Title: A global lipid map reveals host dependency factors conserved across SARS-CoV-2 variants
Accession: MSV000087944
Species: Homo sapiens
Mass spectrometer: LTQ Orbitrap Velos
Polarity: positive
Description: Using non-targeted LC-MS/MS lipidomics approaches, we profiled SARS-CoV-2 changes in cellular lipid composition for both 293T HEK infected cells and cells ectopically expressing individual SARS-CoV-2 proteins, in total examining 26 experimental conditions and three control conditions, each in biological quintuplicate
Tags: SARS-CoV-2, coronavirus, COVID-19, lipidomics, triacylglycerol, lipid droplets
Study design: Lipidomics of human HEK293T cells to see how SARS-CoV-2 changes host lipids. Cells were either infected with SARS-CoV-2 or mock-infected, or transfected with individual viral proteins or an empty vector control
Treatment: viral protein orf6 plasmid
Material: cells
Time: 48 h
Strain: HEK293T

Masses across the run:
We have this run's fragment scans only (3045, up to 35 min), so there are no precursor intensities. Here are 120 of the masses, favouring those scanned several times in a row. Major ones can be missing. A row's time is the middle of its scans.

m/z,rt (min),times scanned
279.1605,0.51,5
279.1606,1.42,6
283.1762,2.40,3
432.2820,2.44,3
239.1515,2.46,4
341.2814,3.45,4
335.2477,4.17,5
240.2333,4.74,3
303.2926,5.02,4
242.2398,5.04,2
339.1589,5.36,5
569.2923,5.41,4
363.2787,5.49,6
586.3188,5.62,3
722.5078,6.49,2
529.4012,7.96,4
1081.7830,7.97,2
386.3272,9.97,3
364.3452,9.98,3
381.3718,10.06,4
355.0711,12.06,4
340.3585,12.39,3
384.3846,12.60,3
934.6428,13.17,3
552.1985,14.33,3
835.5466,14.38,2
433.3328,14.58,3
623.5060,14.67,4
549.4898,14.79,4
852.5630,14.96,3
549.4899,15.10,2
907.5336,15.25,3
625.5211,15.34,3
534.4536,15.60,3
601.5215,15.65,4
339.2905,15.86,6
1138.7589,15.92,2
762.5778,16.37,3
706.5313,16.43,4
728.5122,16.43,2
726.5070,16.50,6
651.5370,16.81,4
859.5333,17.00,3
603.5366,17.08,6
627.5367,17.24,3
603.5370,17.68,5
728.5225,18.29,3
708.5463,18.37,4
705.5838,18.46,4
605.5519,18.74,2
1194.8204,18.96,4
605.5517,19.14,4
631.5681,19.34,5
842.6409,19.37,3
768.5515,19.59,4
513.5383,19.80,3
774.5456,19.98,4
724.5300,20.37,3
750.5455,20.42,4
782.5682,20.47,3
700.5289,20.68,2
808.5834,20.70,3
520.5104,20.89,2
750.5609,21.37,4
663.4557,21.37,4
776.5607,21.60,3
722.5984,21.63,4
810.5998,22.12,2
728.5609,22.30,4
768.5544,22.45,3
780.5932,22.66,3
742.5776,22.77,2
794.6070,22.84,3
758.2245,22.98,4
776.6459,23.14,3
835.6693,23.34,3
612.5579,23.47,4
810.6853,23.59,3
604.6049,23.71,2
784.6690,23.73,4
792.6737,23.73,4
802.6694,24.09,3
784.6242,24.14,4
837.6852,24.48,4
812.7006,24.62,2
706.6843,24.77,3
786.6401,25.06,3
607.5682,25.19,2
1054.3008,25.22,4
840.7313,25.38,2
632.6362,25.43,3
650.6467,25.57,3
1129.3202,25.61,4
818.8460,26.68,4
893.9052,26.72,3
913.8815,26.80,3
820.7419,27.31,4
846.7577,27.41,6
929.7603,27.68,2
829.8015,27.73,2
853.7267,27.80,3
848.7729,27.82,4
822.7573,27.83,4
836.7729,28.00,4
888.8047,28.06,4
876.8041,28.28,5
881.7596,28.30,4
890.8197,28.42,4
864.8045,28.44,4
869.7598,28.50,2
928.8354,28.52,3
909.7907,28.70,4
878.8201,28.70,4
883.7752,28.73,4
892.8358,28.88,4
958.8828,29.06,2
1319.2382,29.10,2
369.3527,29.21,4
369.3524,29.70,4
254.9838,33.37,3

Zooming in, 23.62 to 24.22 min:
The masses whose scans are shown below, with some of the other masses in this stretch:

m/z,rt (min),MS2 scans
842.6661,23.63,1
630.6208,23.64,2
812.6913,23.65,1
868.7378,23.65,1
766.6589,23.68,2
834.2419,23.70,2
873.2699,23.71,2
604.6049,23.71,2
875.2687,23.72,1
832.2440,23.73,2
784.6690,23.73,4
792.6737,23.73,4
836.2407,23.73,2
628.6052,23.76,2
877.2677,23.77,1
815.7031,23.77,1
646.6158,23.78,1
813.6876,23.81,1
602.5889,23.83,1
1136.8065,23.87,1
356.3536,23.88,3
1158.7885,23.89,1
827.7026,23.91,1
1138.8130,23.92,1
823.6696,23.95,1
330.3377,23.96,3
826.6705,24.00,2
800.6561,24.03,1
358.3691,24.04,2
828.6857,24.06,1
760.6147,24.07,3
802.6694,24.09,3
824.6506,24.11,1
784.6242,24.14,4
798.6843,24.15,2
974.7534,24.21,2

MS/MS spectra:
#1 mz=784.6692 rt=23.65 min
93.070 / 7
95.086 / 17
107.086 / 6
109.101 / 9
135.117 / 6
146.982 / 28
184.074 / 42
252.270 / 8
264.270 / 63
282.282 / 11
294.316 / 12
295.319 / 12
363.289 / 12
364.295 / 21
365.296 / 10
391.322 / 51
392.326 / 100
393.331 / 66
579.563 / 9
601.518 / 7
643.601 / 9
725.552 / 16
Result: The fragments point to hexosylceramide: HexCer 18:1;O2/22:0, C46H89NO8, [M+H]+. Double-bond positions are not determined.
Peaks:
- m/z 391.322 C25H43O3+
- m/z 294.316 C20H40N+
- m/z 264.270 C18H34N+
- m/z 252.270 C17H34N+
- m/z 135.117 C10H15+
- m/z 109.101 C8H13+
- m/z 107.086 C8H11+
- m/z 95.086 C7H11+
- m/z 93.070 C7H9+

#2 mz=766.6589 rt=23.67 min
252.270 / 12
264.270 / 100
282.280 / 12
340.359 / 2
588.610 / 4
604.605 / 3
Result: Composition C46H88NO7+; not identified further. Estimated probability 1.00. Class: Sphingolipids.
Peaks:
- m/z 588.610 C40H78NO+
- m/z 282.280 C18H36NO+
- m/z 264.270 C18H34N+
- m/z 252.270 C17H34N+

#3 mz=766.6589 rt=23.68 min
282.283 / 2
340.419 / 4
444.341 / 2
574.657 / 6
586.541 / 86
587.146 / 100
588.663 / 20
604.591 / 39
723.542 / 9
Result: Composition C46H88NO7+; not identified further. A better scan would help confirm this.

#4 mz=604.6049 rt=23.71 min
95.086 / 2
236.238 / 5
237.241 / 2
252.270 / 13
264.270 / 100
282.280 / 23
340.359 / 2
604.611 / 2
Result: Cer 18:1;O2/22:0, C40H79NO3, [M+H-H2O]+; ceramide by its class-specific fragments.
Peaks:
- m/z 604.611 C40H78NO2+ (precursor)
- m/z 282.280 C18H36NO+
- m/z 264.270 C18H34N+
- m/z 252.270 C17H34N+
- m/z 236.238 C16H30N+

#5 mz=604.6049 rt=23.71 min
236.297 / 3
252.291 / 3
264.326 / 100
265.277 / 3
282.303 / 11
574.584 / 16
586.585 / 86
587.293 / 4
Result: Composition C40H78NO2+; not identified further. A better scan would help confirm this. Much of the strong signal is not assigned to this ion.

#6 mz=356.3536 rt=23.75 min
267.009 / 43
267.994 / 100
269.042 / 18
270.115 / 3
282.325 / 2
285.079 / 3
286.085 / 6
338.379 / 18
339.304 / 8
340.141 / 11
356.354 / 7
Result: Ion formula probably C22H46NO2+. Much of the strong signal is not assigned to this ion.

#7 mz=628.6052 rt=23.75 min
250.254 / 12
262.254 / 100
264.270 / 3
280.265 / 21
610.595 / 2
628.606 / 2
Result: Composition C42H78NO2+; not identified further. Estimated probability 1.00.
Peaks:
- m/z 628.606 C42H78NO2+ (precursor)
- m/z 280.265 C18H34NO+
- m/z 262.254 C18H32N+
- m/z 250.254 C17H32N+

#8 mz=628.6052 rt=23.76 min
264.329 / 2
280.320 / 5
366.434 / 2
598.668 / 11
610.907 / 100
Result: Reads as inorganic or metal-containing ion. Estimated probability 0.65.

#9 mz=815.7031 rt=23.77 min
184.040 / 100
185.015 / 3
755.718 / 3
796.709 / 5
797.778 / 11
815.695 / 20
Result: Composition C47H96N2O6P+; not identified further. A better scan would help confirm this.

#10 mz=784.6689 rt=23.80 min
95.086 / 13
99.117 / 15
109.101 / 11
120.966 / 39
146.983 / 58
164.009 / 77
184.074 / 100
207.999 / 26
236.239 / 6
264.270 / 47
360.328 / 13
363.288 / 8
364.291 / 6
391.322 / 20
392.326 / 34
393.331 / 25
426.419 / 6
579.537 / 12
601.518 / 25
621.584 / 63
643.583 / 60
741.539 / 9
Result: hexosylceramide; HexCer 18:1;O2/22:0; C46H89NO8; [M+H]+.
Peaks:
- m/z 621.584 C40H77O4+
- m/z 579.537 C37H71O4+
- m/z 391.322 C25H43O3+
- m/z 360.328 C24H42NO+
- m/z 264.270 C18H34N+
- m/z 236.239 C16H30N+
- m/z 109.101 C8H13+
- m/z 99.117 C7H15+
- m/z 95.086 C7H11+

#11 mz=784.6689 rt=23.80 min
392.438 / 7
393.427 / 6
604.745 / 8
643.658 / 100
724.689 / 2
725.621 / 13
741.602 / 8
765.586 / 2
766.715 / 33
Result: Ion formula probably C46H90NO8+. A better scan would help confirm this.

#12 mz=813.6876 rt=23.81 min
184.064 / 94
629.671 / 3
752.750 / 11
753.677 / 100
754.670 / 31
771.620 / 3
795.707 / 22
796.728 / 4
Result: Ion formula probably C47H94N2O6P+.

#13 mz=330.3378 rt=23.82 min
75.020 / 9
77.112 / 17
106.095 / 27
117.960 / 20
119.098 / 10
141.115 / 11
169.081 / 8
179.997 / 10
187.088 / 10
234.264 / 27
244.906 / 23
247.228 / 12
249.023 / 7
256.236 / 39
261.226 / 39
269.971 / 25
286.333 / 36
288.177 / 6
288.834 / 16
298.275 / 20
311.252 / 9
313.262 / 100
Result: Ion formula probably C20H44NO2+. Much of the strong signal is not assigned to this ion.

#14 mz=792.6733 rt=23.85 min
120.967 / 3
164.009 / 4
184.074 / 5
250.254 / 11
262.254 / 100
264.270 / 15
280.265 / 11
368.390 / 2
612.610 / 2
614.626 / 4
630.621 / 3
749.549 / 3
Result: A weak lead: HexCer 42:2;O2, C48H91NO8, [M+H-H2O]+. Estimated probability 0.61.
Peaks:
- m/z 614.626 C42H80NO+
- m/z 280.265 C18H34NO+
- m/z 264.270 C18H34N+
- m/z 262.254 C18H32N+
- m/z 250.254 C17H32N+

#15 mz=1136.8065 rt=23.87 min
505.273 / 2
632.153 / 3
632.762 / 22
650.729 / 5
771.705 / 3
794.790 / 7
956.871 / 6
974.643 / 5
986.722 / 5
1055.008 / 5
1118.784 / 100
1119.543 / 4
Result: Ion formula probably C60H114NO18+.

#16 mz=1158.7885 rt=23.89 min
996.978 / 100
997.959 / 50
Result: Ion formula probably C60H113NNaO18+. Another ion of the same compound would help confirm this.

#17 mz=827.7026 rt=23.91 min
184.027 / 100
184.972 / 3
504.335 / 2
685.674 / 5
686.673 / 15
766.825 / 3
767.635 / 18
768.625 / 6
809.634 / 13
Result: Ion formula probably C48H96N2O6P+. A better scan would help confirm this.

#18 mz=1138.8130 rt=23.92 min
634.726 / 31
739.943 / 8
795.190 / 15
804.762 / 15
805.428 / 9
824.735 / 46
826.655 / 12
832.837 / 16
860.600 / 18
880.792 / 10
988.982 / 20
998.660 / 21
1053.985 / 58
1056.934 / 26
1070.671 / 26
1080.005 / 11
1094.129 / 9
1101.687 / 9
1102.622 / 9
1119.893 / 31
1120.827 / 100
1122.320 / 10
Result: Ion formula probably C60H114NO18+. What was isolated is the M+2 isotope of that ion.

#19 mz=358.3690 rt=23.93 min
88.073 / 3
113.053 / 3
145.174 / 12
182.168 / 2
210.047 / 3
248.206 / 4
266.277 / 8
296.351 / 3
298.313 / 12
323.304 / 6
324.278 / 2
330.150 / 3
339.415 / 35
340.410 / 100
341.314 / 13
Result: Ion formula probably C22H48NO2+. Much of the strong signal is not assigned to this ion.

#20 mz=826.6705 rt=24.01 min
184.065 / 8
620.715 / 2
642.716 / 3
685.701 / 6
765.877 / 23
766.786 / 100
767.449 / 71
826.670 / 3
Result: Ion formula probably C48H93NO7P+. A better scan would help confirm this. Much of the strong signal is not assigned to this ion.

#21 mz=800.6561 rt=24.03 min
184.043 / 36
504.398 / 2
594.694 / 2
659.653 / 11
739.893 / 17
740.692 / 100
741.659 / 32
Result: Ion formula probably C46H91NO7P+. A better scan would help confirm this. Much of the strong signal is not assigned to this ion.

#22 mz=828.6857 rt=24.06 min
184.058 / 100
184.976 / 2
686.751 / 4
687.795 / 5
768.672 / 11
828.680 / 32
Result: Ion formula probably C48H95NO7P+. A better scan would help confirm this.

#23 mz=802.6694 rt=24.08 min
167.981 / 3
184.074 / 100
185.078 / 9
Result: ether phosphatidylcholine; PC O-38:1; C46H92NO7P; [M+H]+.
Peaks:
- m/z 184.074 C5H15NO4P+

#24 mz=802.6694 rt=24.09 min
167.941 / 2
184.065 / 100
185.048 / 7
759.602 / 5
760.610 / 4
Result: Ion formula probably C46H93NO7P+. A better scan would help confirm this. Estimated probability 0.77.

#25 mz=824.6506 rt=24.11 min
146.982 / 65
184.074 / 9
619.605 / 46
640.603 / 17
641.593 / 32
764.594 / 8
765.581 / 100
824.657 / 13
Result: Elutes with scan 23, and the two masses fit one molecule, C46H92NO7P, as [M+H]+ there and [M+Na]+ here. So this ion is probably C46H92NNaO7P+.
Peaks:
- m/z 824.657 C46H92NNaO7P+ (precursor)
- m/z 765.581 C43H83NaO7P+ loss of C3H9N
- m/z 764.594 C43H84NNaO6P+ loss of C3H8O
- m/z 640.603 C41H79NNaO2+
- m/z 619.605 C41H79O3+
- m/z 146.982 C2H5NaO4P+

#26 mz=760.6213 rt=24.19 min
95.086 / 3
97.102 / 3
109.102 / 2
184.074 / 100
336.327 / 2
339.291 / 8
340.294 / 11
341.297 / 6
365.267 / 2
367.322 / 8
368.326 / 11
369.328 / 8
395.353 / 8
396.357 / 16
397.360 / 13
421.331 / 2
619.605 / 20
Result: Composition C43H87NO7P+; not identified further. Estimated probability 0.98.
Peaks:
- m/z 619.605 C41H79O3+
- m/z 395.353 C25H47O3+
- m/z 367.322 C23H43O3+
- m/z 339.291 C21H39O3+
- m/z 184.074 C5H15NO4P+

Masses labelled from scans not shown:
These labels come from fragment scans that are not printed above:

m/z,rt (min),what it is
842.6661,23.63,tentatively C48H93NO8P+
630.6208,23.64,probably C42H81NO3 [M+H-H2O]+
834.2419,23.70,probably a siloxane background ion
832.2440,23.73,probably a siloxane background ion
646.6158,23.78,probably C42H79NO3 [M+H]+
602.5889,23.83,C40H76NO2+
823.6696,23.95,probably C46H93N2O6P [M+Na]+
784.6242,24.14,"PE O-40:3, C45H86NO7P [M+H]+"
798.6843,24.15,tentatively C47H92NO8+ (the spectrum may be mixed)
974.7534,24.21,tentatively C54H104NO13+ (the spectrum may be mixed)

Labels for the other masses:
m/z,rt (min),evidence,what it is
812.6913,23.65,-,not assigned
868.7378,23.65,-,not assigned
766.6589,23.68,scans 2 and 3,C46H88NO7+
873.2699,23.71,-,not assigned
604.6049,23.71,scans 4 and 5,"Cer 18:1;O2/22:0, C40H79NO3 [M+H-H2O]+"
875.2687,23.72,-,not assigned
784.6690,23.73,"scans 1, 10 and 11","HexCer 18:1;O2/22:0, C46H89NO8 [M+H]+"
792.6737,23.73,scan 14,"tentatively HexCer 42:2;O2, C48H91NO8 [M+H-H2O]+"
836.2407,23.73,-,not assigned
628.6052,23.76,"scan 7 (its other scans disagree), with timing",probably [M+H-H2O]+ of the molecule that gives 646.6158 (C42H79NO3)
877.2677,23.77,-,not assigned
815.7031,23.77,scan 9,probably C47H96N2O6P+
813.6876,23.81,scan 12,tentatively C47H94N2O6P+
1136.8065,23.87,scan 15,tentatively C60H114NO18+
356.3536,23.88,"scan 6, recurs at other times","tentatively C22H46NO2+ (the spectrum may be mixed) (perhaps background, or a peak's tail)"
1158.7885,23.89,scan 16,tentatively C60H113NNaO18+
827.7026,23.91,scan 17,tentatively C48H96N2O6P+
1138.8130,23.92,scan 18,perhaps an isotope peak of C60H114NO18+
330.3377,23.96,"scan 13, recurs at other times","tentatively C20H44NO2+ (the spectrum may be mixed) (perhaps background, or a peak's tail)"
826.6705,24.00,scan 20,tentatively C48H93NO7P+ (the spectrum may be mixed)
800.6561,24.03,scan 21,tentatively C46H91NO7P+ (the spectrum may be mixed)
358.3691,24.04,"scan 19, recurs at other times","tentatively C22H48NO2+ (the spectrum may be mixed) (perhaps background, or a peak's tail)"
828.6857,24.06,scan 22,tentatively C48H95NO7P+
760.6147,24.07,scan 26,C43H87NO7P+
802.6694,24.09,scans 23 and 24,"PC O-38:1, C46H92NO7P [M+H]+"
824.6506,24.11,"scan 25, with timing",probably [M+Na]+ of the molecule that gives 802.6694 (PC O-38:1)

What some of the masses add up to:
- At 23.78 min, 2 masses probably come from one molecule, C42H79NO3: 646.6158 [M+H]+ and 628.6052 [M+H-H2O]+.
- At 24.09 min, 2 masses probably come from one molecule, PC O-38:1 (C46H92NO7P): 802.6694 [M+H]+ and 824.6506 [M+Na]+.